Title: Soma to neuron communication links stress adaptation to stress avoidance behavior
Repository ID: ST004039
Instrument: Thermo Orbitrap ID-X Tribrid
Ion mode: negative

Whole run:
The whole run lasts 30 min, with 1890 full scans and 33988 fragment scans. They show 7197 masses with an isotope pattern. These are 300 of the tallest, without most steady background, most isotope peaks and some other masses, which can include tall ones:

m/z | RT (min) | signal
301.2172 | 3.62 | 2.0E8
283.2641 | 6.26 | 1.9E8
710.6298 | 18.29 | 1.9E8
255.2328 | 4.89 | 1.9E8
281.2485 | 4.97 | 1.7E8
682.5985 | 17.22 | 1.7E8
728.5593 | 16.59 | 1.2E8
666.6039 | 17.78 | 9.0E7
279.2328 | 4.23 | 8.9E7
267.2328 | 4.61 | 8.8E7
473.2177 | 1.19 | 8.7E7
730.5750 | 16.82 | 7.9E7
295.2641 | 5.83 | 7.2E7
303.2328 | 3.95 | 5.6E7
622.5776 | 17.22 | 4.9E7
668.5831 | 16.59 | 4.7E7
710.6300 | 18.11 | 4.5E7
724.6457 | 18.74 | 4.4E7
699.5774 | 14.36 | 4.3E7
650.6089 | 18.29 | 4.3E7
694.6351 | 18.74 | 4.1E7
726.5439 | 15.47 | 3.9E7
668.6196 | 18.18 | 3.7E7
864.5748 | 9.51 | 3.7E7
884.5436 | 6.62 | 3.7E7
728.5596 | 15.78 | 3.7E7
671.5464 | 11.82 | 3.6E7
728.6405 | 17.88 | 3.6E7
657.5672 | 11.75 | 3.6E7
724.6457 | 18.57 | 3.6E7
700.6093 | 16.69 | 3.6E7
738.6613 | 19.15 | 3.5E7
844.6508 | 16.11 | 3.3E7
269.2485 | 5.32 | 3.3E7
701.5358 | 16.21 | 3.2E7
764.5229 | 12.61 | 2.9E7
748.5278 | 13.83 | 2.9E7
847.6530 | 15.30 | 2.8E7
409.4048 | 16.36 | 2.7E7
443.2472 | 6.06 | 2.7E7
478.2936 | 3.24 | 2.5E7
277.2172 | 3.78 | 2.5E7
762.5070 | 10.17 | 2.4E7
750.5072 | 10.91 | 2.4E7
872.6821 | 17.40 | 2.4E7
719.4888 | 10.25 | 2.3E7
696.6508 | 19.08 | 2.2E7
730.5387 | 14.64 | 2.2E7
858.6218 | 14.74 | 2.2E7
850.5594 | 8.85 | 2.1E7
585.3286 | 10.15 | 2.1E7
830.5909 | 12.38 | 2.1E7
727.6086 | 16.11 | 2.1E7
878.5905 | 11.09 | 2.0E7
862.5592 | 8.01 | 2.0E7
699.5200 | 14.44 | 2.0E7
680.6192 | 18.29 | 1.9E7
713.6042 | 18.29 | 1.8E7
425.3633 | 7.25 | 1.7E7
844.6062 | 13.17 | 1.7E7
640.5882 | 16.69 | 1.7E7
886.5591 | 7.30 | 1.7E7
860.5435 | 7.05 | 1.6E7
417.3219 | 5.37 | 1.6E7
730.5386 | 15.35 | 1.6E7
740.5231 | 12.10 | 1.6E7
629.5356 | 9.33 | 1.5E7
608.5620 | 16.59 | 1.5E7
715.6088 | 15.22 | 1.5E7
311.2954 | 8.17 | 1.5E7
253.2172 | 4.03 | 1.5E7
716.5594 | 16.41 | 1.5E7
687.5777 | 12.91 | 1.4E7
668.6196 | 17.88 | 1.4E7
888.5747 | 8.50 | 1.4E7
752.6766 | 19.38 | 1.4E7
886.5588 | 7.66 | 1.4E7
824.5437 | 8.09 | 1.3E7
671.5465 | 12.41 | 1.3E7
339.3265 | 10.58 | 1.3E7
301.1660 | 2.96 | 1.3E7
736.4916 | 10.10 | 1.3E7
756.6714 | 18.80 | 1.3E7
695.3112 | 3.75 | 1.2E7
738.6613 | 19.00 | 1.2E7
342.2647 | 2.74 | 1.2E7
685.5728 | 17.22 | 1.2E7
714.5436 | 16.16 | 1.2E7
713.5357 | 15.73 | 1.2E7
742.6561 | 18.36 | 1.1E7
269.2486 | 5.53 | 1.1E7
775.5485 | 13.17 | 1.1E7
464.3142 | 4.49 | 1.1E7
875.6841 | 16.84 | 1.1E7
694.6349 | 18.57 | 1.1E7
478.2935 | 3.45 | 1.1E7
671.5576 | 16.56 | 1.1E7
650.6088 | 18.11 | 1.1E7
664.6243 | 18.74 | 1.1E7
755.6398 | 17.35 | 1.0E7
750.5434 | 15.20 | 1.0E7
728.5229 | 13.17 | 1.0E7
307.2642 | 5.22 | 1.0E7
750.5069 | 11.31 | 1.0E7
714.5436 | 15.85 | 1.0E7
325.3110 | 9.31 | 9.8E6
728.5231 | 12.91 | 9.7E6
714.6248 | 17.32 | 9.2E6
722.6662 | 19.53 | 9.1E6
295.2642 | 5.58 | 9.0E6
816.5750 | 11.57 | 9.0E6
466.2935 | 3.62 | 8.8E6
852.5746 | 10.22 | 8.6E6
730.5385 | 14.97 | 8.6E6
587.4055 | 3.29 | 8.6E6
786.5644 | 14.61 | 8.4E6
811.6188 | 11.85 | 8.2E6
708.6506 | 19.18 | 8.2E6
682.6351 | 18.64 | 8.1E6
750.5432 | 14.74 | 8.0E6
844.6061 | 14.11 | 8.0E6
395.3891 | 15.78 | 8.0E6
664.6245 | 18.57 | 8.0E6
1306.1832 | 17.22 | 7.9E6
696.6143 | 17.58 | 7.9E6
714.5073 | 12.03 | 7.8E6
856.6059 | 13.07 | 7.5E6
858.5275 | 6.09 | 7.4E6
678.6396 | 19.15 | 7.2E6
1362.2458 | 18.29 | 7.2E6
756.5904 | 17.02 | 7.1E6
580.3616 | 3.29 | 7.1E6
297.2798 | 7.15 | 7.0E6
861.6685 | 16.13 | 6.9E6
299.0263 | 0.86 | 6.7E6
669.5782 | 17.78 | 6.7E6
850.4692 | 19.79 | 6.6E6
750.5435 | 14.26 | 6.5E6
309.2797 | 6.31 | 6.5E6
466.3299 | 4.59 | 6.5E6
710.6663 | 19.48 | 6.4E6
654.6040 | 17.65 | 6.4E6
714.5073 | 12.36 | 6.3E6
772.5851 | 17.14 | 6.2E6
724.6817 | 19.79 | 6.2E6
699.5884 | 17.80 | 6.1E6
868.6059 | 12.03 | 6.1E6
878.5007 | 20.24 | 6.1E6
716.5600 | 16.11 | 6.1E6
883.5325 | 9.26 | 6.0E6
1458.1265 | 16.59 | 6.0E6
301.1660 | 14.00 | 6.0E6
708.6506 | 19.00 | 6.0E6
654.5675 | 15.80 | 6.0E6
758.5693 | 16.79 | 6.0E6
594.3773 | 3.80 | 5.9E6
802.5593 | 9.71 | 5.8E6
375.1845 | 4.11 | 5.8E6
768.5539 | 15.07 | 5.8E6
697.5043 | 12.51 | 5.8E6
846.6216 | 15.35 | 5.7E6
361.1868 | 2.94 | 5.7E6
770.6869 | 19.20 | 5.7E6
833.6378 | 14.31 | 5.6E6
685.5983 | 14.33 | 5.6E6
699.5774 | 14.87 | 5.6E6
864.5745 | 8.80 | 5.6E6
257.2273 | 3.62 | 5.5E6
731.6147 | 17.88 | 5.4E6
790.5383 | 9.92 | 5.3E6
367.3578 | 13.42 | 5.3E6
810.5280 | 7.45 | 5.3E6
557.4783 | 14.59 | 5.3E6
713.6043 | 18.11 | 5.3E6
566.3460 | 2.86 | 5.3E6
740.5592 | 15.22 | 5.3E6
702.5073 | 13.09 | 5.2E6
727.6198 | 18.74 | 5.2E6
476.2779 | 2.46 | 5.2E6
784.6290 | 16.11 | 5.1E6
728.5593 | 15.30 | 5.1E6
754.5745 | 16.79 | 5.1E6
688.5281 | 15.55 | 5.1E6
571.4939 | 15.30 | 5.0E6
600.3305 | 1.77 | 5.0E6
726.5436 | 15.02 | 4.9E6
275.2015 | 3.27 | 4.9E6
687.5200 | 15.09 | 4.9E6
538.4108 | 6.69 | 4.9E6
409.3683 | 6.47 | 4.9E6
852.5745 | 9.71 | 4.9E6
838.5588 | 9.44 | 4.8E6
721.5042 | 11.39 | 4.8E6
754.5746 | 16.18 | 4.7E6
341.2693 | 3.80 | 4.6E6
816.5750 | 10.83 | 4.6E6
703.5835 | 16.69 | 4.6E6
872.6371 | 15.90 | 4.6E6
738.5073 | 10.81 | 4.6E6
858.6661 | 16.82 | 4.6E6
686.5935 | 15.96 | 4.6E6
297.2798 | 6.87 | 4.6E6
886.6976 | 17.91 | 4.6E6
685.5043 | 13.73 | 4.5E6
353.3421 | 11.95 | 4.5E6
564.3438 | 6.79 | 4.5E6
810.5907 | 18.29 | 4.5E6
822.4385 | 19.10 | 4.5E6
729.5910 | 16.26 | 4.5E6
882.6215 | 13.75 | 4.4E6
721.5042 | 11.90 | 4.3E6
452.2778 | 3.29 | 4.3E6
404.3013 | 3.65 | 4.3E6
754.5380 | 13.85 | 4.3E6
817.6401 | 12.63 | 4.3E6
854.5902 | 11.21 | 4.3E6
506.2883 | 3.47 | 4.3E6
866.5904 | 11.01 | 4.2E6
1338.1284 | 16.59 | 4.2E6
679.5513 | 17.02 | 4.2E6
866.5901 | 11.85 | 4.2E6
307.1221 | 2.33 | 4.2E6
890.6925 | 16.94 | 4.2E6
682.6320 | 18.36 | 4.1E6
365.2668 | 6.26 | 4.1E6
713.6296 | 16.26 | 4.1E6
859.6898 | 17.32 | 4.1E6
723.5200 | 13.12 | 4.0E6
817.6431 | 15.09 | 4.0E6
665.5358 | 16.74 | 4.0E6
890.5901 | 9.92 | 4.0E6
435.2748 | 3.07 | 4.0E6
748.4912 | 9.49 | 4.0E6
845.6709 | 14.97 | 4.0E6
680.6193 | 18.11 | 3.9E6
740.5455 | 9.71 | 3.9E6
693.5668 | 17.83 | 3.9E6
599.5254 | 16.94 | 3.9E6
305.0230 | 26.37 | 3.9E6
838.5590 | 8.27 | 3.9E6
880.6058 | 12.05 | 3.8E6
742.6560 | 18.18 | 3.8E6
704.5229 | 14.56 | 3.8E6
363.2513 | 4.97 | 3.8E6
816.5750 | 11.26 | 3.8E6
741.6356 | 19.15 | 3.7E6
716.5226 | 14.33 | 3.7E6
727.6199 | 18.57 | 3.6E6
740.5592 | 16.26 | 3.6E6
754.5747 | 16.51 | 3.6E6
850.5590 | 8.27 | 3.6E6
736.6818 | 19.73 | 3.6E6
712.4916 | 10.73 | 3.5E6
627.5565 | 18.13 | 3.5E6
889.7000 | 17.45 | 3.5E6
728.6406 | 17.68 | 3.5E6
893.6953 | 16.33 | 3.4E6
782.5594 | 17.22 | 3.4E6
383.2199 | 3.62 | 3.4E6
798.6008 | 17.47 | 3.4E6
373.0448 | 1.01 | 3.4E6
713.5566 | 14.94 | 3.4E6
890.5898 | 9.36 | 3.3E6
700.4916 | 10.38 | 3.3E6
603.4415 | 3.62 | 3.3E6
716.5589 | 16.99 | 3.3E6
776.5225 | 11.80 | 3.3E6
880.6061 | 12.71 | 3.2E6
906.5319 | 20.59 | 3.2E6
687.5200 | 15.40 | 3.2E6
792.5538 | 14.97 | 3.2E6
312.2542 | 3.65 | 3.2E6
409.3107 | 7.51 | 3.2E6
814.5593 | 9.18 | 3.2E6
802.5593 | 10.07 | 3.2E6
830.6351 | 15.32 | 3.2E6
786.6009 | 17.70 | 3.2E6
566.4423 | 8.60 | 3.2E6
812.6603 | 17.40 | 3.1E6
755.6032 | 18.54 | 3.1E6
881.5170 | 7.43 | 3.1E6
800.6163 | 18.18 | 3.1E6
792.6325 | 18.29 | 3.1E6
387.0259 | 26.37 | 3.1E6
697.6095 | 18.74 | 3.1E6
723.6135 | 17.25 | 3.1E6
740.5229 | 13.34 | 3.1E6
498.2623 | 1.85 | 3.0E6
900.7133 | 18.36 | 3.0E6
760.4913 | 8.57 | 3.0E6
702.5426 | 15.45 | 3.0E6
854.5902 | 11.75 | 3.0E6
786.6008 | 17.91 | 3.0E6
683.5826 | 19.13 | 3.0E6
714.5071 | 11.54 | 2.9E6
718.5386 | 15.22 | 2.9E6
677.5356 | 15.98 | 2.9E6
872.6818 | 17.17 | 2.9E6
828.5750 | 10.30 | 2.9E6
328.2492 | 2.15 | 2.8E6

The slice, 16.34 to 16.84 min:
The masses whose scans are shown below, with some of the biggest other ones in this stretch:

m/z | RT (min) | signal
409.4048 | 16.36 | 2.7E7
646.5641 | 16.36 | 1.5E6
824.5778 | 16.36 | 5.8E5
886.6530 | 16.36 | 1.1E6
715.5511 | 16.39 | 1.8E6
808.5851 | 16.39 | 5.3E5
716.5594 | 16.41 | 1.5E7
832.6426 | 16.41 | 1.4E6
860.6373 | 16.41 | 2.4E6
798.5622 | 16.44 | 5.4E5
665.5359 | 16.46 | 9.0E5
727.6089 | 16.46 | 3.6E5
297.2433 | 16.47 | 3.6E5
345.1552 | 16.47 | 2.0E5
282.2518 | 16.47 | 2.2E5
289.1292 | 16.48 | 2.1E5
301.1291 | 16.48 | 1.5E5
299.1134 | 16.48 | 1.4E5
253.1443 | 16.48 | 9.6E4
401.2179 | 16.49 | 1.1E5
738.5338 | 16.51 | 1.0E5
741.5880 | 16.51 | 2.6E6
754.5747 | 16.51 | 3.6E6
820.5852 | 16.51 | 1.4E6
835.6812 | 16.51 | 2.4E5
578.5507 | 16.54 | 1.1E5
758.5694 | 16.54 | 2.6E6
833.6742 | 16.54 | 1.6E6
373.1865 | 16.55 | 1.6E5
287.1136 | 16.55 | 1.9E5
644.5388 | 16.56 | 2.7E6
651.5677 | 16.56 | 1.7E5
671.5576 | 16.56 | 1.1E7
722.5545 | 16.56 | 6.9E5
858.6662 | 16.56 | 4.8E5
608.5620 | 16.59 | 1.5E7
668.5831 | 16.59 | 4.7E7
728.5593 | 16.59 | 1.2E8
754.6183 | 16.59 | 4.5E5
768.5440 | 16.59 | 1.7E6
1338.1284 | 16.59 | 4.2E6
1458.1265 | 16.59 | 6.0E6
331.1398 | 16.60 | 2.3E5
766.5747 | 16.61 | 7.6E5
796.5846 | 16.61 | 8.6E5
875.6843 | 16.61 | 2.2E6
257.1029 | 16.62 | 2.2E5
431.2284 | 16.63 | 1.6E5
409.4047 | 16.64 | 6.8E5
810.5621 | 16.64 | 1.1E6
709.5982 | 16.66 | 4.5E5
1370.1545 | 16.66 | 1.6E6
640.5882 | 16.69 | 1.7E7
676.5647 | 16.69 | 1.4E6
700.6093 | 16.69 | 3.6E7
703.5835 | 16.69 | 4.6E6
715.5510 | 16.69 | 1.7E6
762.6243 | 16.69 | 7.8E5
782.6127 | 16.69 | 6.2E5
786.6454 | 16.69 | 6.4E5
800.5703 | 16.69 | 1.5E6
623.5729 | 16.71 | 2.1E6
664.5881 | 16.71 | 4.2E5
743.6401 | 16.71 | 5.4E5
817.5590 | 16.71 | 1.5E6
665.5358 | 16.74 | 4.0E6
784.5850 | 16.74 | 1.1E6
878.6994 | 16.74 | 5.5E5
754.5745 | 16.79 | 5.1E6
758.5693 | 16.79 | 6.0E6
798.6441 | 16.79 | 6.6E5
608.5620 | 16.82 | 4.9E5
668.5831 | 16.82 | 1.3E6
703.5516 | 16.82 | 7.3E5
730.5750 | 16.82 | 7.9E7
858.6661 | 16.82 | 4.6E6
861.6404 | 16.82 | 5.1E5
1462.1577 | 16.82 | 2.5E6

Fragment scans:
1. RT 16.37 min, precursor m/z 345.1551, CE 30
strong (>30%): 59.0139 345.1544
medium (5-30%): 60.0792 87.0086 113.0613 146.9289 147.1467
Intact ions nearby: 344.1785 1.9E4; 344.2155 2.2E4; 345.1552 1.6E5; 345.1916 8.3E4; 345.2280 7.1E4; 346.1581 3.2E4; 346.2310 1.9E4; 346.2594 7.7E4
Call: The ion is C16H25O8-. Estimated probability 0.97.
Fragment ions:
59.0139 C2H3O2-
87.0086 C3H3O3-
113.0613 C6H9O2-
345.1544 C16H25O8- (precursor)

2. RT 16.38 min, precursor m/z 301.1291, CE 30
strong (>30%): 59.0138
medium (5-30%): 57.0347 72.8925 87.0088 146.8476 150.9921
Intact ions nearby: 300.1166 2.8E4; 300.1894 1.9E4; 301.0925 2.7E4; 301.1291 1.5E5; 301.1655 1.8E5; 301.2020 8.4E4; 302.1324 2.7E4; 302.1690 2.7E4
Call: The ion is C14H21O7-. Estimated probability 0.98.
Fragment ions:
57.0347 C3H5O-
59.0138 C2H3O2-
87.0088 C3H3O3-

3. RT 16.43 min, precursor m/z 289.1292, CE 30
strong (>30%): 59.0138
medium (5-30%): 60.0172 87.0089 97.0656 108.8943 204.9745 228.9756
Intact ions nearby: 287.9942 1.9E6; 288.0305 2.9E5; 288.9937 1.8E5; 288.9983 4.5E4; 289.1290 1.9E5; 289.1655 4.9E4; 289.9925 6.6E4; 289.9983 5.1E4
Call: Tentative composition C13H21O7-. A better scan would help confirm this. Estimated probability 0.79. The spectrum may be mixed.
Fragment ions:
59.0138 C2H3O2-
87.0089 C3H3O3-
97.0656 C6H9O-

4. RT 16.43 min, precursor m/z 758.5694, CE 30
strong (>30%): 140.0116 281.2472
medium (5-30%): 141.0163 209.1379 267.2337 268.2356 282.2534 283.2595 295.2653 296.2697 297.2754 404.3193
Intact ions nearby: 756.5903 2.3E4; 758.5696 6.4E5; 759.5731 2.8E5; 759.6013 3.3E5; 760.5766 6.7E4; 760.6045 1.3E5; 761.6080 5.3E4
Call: Likely the lipid PE 37:1 (C42H82NO8P, [M-H]-). Estimated probability 0.86.
Fragment ions:
140.0116 C2H7NO4P-
267.2337 C17H31O2-

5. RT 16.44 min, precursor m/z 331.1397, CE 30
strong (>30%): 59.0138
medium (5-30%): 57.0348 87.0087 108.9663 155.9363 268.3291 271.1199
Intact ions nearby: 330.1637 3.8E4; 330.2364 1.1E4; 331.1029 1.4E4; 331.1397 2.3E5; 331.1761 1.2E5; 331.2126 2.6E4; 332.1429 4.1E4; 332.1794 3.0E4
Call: The ion is C15H23O8-. Estimated probability 0.99.
Fragment ions:
57.0348 C3H5O-
59.0138 C2H3O2-
87.0087 C3H3O3-

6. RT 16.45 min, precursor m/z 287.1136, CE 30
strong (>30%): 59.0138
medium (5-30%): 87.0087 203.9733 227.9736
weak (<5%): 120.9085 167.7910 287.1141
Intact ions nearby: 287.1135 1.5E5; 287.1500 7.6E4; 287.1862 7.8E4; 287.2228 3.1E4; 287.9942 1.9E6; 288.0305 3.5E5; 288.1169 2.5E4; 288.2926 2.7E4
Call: Tentative composition C13H19O7-. Estimated probability 0.56. The spectrum may be mixed.
Fragment ions:
59.0138 C2H3O2-
87.0087 C3H3O3-
287.1141 C13H19O7- (precursor)

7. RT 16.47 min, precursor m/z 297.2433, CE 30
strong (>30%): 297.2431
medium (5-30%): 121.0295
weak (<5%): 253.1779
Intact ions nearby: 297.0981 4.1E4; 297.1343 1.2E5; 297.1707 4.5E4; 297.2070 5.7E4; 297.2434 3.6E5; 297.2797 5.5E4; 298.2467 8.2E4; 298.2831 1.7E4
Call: Tentative composition C18H33O3-. A better scan would help confirm this.

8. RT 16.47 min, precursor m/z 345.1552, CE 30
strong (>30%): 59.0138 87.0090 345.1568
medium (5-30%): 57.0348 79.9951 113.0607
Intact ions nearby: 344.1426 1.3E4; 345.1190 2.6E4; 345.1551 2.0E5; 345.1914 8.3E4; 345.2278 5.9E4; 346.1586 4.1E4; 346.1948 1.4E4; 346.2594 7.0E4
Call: The ion is C16H25O8-. Estimated probability 0.97.
Fragment ions:
57.0348 C3H5O-
59.0138 C2H3O2-
87.0090 C3H3O3-
113.0607 C6H9O2-
345.1568 C16H25O8- (precursor)

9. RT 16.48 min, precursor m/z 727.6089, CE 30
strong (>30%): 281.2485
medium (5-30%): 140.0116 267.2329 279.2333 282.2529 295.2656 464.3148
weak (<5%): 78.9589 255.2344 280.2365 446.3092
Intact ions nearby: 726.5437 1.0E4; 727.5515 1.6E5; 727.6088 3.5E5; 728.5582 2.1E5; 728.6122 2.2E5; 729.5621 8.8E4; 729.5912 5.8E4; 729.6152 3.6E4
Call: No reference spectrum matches. Tentative formulas, best first: C43H83O8-, score 0.85. If C43H83O8-: assigned ions: 281.2485 C18H33O2-, 279.2333 C18H31O2-, 267.2329 C17H31O2-.

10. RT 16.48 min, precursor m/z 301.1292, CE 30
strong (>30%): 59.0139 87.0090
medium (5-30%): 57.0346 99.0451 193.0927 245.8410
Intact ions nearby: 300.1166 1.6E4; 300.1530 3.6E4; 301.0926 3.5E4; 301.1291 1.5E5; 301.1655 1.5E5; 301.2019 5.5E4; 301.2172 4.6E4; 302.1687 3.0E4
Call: Tentative composition C14H21O7-. Estimated probability 0.62. The spectrum may be mixed.
Fragment ions:
57.0346 C3H5O-
59.0139 C2H3O2-
87.0090 C3H3O3-
99.0451 C5H7O2-

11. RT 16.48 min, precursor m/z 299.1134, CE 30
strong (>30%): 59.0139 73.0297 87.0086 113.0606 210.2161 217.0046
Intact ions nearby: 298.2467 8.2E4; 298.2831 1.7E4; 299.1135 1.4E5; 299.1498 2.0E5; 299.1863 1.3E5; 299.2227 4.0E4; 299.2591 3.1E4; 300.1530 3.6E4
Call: Tentative composition C14H19O7-. Estimated probability 0.51. The spectrum may be mixed.
Fragment ions:
59.0139 C2H3O2-
73.0297 C3H5O2-
87.0086 C3H3O3-
113.0606 C6H9O2-

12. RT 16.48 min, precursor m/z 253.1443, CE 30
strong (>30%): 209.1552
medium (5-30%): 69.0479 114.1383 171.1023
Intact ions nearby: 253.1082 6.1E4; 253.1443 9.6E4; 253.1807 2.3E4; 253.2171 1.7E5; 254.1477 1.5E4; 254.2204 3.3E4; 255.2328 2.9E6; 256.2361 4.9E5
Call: C14H21O4-; most likely C14H22O4 as [M-H]-. No structure assigned. Estimated probability 0.83. The spectrum may be mixed.
Fragment ions:
171.1023 C9H15O3-
209.1552 C13H21O2-
Ranked candidates for C14H22O4 [M-H]-:
C=C1C(=O)OC(CCCCCCCC)C1C(=O)O: 26%
4-methyl-2-octyl-5-oxo-2H-furan-3-carboxylic acid, CCCCCCCCC1OC(=O)C(C)=C1C(=O)O: 5%
something else: 69%

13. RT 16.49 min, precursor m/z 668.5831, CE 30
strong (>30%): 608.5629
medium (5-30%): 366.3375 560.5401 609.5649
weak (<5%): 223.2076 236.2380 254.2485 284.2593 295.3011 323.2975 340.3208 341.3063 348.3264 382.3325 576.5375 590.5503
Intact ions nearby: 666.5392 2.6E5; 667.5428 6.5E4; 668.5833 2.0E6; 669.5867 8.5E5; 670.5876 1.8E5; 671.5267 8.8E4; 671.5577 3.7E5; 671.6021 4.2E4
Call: The ion is C40H78NO6-. Estimated probability 1.00.
Fragment ions:
254.2485 C16H32NO-
295.3011 C20H39O-
366.3375 C23H44NO2-
560.5401 C37H70NO2-
608.5629 C38H74NO4-

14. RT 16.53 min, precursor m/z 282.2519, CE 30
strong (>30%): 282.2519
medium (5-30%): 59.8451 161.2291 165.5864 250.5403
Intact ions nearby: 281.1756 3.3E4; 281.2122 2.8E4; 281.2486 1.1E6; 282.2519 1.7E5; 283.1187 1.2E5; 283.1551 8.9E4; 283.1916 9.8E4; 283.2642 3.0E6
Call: Tentative composition C18H33O2-. What was isolated is the M+1 isotope of that ion.

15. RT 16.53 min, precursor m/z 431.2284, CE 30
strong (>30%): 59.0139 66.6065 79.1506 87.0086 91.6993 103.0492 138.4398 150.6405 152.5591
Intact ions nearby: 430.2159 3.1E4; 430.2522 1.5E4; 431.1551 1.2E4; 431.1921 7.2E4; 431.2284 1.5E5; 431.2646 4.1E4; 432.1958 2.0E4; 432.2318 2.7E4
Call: The ion is C21H35O9-. A better scan would help confirm this. Some main peaks are unassigned, so the spectrum may be mixed.

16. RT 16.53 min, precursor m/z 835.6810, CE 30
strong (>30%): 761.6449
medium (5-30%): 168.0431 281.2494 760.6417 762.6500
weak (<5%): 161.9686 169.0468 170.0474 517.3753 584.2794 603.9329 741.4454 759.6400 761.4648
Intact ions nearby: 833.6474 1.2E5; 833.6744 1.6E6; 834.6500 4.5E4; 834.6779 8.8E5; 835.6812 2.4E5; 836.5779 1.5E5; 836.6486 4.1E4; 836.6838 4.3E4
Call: Tentative composition C54H91O6-. A better scan would help confirm this. Estimated probability 0.83.
Fragment ions:
168.0431 C8H8O4-•
281.2494 C18H33O2-
761.6449 C51H85O4-

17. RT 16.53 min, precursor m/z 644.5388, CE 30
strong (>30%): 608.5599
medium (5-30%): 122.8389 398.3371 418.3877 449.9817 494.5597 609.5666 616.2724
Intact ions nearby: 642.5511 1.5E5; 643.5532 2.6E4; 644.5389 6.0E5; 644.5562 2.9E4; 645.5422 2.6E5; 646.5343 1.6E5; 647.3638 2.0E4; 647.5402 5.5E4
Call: Appears at about the same time as scan 13, and together they fit one molecule, C38H75NO4, as [M+CH3COO]- there and [M+Cl]- here. Without that clue: Likely inorganic or metal-containing ion. Estimated probability 0.65.

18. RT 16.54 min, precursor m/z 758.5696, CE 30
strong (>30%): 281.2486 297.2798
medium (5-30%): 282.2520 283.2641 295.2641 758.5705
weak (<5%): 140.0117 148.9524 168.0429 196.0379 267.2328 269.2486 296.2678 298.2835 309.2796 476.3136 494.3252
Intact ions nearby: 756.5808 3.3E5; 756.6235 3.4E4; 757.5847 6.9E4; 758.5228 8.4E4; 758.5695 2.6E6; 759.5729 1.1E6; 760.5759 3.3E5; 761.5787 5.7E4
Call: Level 3: PE 18:1_19:0 | C42H82NO8P | [M-H]-. Double-bond positions are not determined.
Fragment ions:
140.0117 C2H7NO4P-
281.2486 C18H33O2-
283.2641 C18H35O2-
295.2641 C19H35O2-
297.2798 C19H37O2-
309.2796 C20H37O2-
494.3252 C24H49NO7P-
758.5705 C42H81NO8P- (precursor)

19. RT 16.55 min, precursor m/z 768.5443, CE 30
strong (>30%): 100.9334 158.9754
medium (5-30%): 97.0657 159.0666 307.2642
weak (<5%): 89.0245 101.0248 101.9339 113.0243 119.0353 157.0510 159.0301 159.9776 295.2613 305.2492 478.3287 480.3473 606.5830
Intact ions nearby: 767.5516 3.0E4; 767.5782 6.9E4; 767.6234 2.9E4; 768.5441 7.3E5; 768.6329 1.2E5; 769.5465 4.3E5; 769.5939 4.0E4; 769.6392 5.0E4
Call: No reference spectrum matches. Formula: undetermined.

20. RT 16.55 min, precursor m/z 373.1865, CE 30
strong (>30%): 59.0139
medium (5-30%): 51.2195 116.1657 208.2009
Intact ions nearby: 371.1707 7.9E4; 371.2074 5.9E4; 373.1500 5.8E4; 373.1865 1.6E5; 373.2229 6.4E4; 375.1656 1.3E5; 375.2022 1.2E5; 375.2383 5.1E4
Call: The ion is C18H29O8-. A better scan would help confirm this. Estimated probability 0.96.
Fragment ions:
59.0139 C2H3O2-

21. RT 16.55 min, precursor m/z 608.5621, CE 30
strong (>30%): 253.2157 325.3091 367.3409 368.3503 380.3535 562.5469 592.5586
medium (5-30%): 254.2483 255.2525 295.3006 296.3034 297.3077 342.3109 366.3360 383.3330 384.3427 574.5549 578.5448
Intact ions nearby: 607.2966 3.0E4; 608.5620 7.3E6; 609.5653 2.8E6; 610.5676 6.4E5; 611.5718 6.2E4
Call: Appears at about the same time as scan 13, and the two masses fit one molecule, C38H75NO4, as [M+CH3COO]- there and [M-H]- here. So this ion is probably C38H74NO4-.

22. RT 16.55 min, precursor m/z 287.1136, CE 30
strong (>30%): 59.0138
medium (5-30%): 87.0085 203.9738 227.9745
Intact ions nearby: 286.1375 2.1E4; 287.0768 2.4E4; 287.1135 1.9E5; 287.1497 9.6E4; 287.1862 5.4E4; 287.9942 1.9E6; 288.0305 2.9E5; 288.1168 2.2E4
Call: Tentative composition C13H19O7-. Estimated probability 0.56.
Fragment ions:
59.0138 C2H3O2-
87.0085 C3H3O3-

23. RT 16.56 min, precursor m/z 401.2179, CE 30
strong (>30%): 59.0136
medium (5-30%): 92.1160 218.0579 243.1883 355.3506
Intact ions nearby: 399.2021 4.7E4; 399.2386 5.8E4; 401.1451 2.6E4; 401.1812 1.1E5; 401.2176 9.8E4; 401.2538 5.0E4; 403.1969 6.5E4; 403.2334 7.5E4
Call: Tentative composition C20H33O8-. Estimated probability 0.68. The spectrum may be mixed.
Fragment ions:
59.0136 C2H3O2-
218.0579 C12H10O4-•

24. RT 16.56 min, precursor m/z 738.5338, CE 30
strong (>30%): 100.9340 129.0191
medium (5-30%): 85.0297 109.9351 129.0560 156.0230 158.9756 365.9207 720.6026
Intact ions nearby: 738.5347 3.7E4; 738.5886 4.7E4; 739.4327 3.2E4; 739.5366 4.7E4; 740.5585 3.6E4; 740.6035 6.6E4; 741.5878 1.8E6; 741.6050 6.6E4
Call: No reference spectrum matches. Formula: undetermined. The spectrum may be mixed.

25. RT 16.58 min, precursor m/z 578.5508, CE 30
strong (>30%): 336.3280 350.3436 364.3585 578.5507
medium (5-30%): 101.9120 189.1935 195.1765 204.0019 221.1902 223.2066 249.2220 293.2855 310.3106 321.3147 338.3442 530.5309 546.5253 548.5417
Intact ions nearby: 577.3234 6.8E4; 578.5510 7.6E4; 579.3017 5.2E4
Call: The ion is C37H72NO3-. Estimated probability 0.99. Class: Sphingolipids.
Fragment ions:
221.1902 C15H25O-
223.2066 C15H27O-
249.2220 C17H29O-
293.2855 C20H37O-
310.3106 C20H40NO-
336.3280 C22H42NO-
350.3436 C23H44NO-
364.3585 C24H46NO-
530.5309 C36H68NO-
546.5253 C36H68NO2-
548.5417 C36H70NO2-
578.5507 C37H72NO3- (precursor)

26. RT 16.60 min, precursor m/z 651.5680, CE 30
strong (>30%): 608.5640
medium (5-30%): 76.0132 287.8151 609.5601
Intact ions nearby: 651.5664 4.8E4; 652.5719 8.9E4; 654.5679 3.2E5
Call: Likely inorganic or metal-containing ion. Estimated probability 0.65.

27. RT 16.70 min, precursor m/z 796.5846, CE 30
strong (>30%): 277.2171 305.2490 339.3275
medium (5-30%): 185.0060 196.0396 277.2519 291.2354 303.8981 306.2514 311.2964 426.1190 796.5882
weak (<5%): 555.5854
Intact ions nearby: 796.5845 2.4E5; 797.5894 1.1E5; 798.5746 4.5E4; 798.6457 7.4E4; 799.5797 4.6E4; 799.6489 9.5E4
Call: C45H83NO8P-; most likely C45H84NO8P as [M-H]-. No structure assigned. Estimated probability 0.98. Class: Glycerophospholipids.
Fragment ions:
277.2171 C18H29O2-
305.2490 C20H33O2-
311.2964 C20H39O2-
339.3275 C22H43O2-
796.5882 C45H83NO8P- (precursor)

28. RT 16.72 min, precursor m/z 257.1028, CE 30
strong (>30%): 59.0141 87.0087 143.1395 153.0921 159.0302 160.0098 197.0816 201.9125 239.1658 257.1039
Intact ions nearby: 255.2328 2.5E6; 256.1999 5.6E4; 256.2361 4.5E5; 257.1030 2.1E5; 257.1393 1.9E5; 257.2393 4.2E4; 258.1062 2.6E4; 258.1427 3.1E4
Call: The ion is C12H17O6-. Estimated probability 0.91.
Fragment ions:
59.0141 C2H3O2-
87.0087 C3H3O3-
153.0921 C9H13O2-
159.0302 C6H7O5-
197.0816 C10H13O4-
257.1039 C12H17O6- (precursor)

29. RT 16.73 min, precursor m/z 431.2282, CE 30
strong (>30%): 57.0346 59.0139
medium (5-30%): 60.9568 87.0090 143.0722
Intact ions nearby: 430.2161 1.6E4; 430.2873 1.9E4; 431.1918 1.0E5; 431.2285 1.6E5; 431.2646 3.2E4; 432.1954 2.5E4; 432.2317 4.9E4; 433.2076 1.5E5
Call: The ion is C21H35O9-. Estimated probability 0.97.
Fragment ions:
57.0346 C3H5O-
59.0139 C2H3O2-
87.0090 C3H3O3-
143.0722 C7H11O3-

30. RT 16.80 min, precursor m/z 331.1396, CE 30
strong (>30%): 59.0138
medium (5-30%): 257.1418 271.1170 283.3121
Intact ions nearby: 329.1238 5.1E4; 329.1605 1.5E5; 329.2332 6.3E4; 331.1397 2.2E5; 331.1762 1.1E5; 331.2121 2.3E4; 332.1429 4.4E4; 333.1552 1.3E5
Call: Tentative composition C15H23O8-. Estimated probability 0.89.
Fragment ions:
59.0138 C2H3O2-

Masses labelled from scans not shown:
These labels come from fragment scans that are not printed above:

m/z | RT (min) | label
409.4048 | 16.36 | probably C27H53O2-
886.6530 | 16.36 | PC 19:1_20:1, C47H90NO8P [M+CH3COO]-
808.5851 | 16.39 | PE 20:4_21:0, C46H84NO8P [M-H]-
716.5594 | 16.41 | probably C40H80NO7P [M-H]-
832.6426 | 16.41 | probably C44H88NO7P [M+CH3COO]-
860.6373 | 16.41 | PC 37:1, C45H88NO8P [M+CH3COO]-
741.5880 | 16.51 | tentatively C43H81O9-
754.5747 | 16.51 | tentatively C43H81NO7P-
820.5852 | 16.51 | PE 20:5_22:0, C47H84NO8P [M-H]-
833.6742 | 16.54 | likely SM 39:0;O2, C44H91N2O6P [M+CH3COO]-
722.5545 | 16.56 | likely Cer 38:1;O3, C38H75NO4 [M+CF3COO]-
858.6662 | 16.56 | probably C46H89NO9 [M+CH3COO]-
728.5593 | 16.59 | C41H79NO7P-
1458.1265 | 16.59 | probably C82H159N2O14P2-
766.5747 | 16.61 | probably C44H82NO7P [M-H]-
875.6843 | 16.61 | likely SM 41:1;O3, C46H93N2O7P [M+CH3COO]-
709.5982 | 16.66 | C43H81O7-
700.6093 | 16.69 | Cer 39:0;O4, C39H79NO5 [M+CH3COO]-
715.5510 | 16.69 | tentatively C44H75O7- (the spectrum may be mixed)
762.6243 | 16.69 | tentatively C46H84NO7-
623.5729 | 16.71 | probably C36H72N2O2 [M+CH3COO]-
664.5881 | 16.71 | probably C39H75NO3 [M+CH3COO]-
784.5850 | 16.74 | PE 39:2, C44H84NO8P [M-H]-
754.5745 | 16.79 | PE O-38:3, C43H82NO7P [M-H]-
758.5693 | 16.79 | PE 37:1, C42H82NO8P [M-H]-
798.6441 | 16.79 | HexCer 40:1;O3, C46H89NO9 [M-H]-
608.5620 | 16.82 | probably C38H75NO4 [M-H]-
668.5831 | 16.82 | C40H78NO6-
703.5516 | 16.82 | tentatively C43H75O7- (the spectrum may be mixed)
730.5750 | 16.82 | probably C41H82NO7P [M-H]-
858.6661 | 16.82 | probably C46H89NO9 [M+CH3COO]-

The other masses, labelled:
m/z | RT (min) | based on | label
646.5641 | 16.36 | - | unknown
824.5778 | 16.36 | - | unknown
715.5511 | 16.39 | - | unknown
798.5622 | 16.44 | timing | probably [M-H+CH3COONa]- of the molecule that gives 716.5594 (C40H80NO7P)
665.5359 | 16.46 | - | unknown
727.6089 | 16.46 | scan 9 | unknown
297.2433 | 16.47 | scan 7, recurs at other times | tentatively C18H33O3- (perhaps background, or a peak's tail)
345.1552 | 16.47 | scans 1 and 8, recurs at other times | C16H25O8- (perhaps background, or a peak's tail)
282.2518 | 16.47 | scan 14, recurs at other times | perhaps an isotope peak of C18H33O2- (perhaps background, or a peak's tail)
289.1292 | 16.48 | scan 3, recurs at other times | tentatively C13H21O7- (the spectrum may be mixed) (perhaps background, or a peak's tail)
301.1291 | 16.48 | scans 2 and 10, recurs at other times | C14H21O7- (perhaps background, or a peak's tail)
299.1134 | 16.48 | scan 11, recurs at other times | tentatively C14H19O7- (the spectrum may be mixed) (perhaps background, or a peak's tail)
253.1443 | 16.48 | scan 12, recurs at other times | probably C14H22O4 [M-H]- (the spectrum may be mixed) (perhaps background, or a peak's tail)
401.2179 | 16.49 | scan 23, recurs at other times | tentatively C20H33O8- (the spectrum may be mixed) (perhaps background, or a peak's tail)
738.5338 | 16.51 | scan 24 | unknown
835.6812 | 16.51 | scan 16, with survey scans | probably an isotope peak of 833.6742, and not the ion that its scan alone suggests
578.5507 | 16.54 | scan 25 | C37H72NO3-
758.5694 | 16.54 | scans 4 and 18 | likely PE 37:1, C42H82NO8P [M-H]-
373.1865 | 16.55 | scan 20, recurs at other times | probably C18H29O8- (perhaps background, or a peak's tail)
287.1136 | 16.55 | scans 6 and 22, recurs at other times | tentatively C13H19O7- (the spectrum may be mixed) (perhaps background, or a peak's tail)
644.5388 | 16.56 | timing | probably [M+Cl]- of the molecule that gives 722.5545 (likely Cer 38:1;O3)
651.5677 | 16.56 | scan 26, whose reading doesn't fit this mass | unknown
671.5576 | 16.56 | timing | probably [M+NO3]- of the molecule that gives 722.5545 (likely Cer 38:1;O3)
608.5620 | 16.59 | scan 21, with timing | probably [M-H]- of the molecule that gives 722.5545 (likely Cer 38:1;O3)
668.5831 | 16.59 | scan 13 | C40H78NO6-
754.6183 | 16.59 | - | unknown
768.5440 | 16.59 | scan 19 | unknown
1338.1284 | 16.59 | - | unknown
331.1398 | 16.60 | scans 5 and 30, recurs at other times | C15H23O8- (perhaps background, or a peak's tail)
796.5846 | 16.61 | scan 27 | probably C45H84NO8P [M-H]-
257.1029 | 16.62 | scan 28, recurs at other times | C12H17O6- (perhaps background, or a peak's tail)
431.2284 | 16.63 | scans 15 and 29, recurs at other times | probably C21H35O9- (the spectrum may be mixed) (perhaps background, or a peak's tail)
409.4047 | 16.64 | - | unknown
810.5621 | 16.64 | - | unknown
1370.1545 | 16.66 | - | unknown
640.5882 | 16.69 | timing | probably [M-H]- of the molecule that gives 700.6093 (Cer 39:0;O4)
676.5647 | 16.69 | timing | probably [M+Cl]- of the molecule that gives 700.6093 (Cer 39:0;O4)
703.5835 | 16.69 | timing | probably [M+NO3]- of the molecule that gives 700.6093 (Cer 39:0;O4)
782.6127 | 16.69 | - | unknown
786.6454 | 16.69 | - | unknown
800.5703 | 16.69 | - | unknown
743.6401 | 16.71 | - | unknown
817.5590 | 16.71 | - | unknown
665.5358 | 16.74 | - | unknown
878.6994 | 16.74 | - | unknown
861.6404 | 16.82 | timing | probably [M+NO3]- of the molecule that gives 798.6441 (HexCer 40:1;O3)
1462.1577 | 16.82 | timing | probably [2M-H]- of the molecule that gives 730.5750 (C41H82NO7P)

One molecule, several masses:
- At 16.41 min, 2 masses probably come from one molecule, C40H80NO7P: 716.5594 [M-H]- and 798.5622 [M-H+CH3COONa]-.
- At 16.56 min, 4 masses probably come from one molecule, likely Cer 38:1;O3 (C38H75NO4): 722.5545 [M+CF3COO]-, 608.5620 [M-H]-, 644.5388 [M+Cl]- and 671.5576 [M+NO3]-.
- At 16.69 min, 4 masses probably come from one molecule, Cer 39:0;O4 (C39H79NO5): 700.6093 [M+CH3COO]-, 640.5882 [M-H]-, 676.5647 [M+Cl]- and 703.5835 [M+NO3]-.
- At 16.79 min, 2 masses probably come from one molecule, HexCer 40:1;O3 (C46H89NO9): 798.6441 [M-H]- and 861.6404 [M+NO3]-.
- At 16.82 min, 2 masses probably come from one molecule, C41H82NO7P: 730.5750 [M-H]- and 1462.1577 [2M-H]-.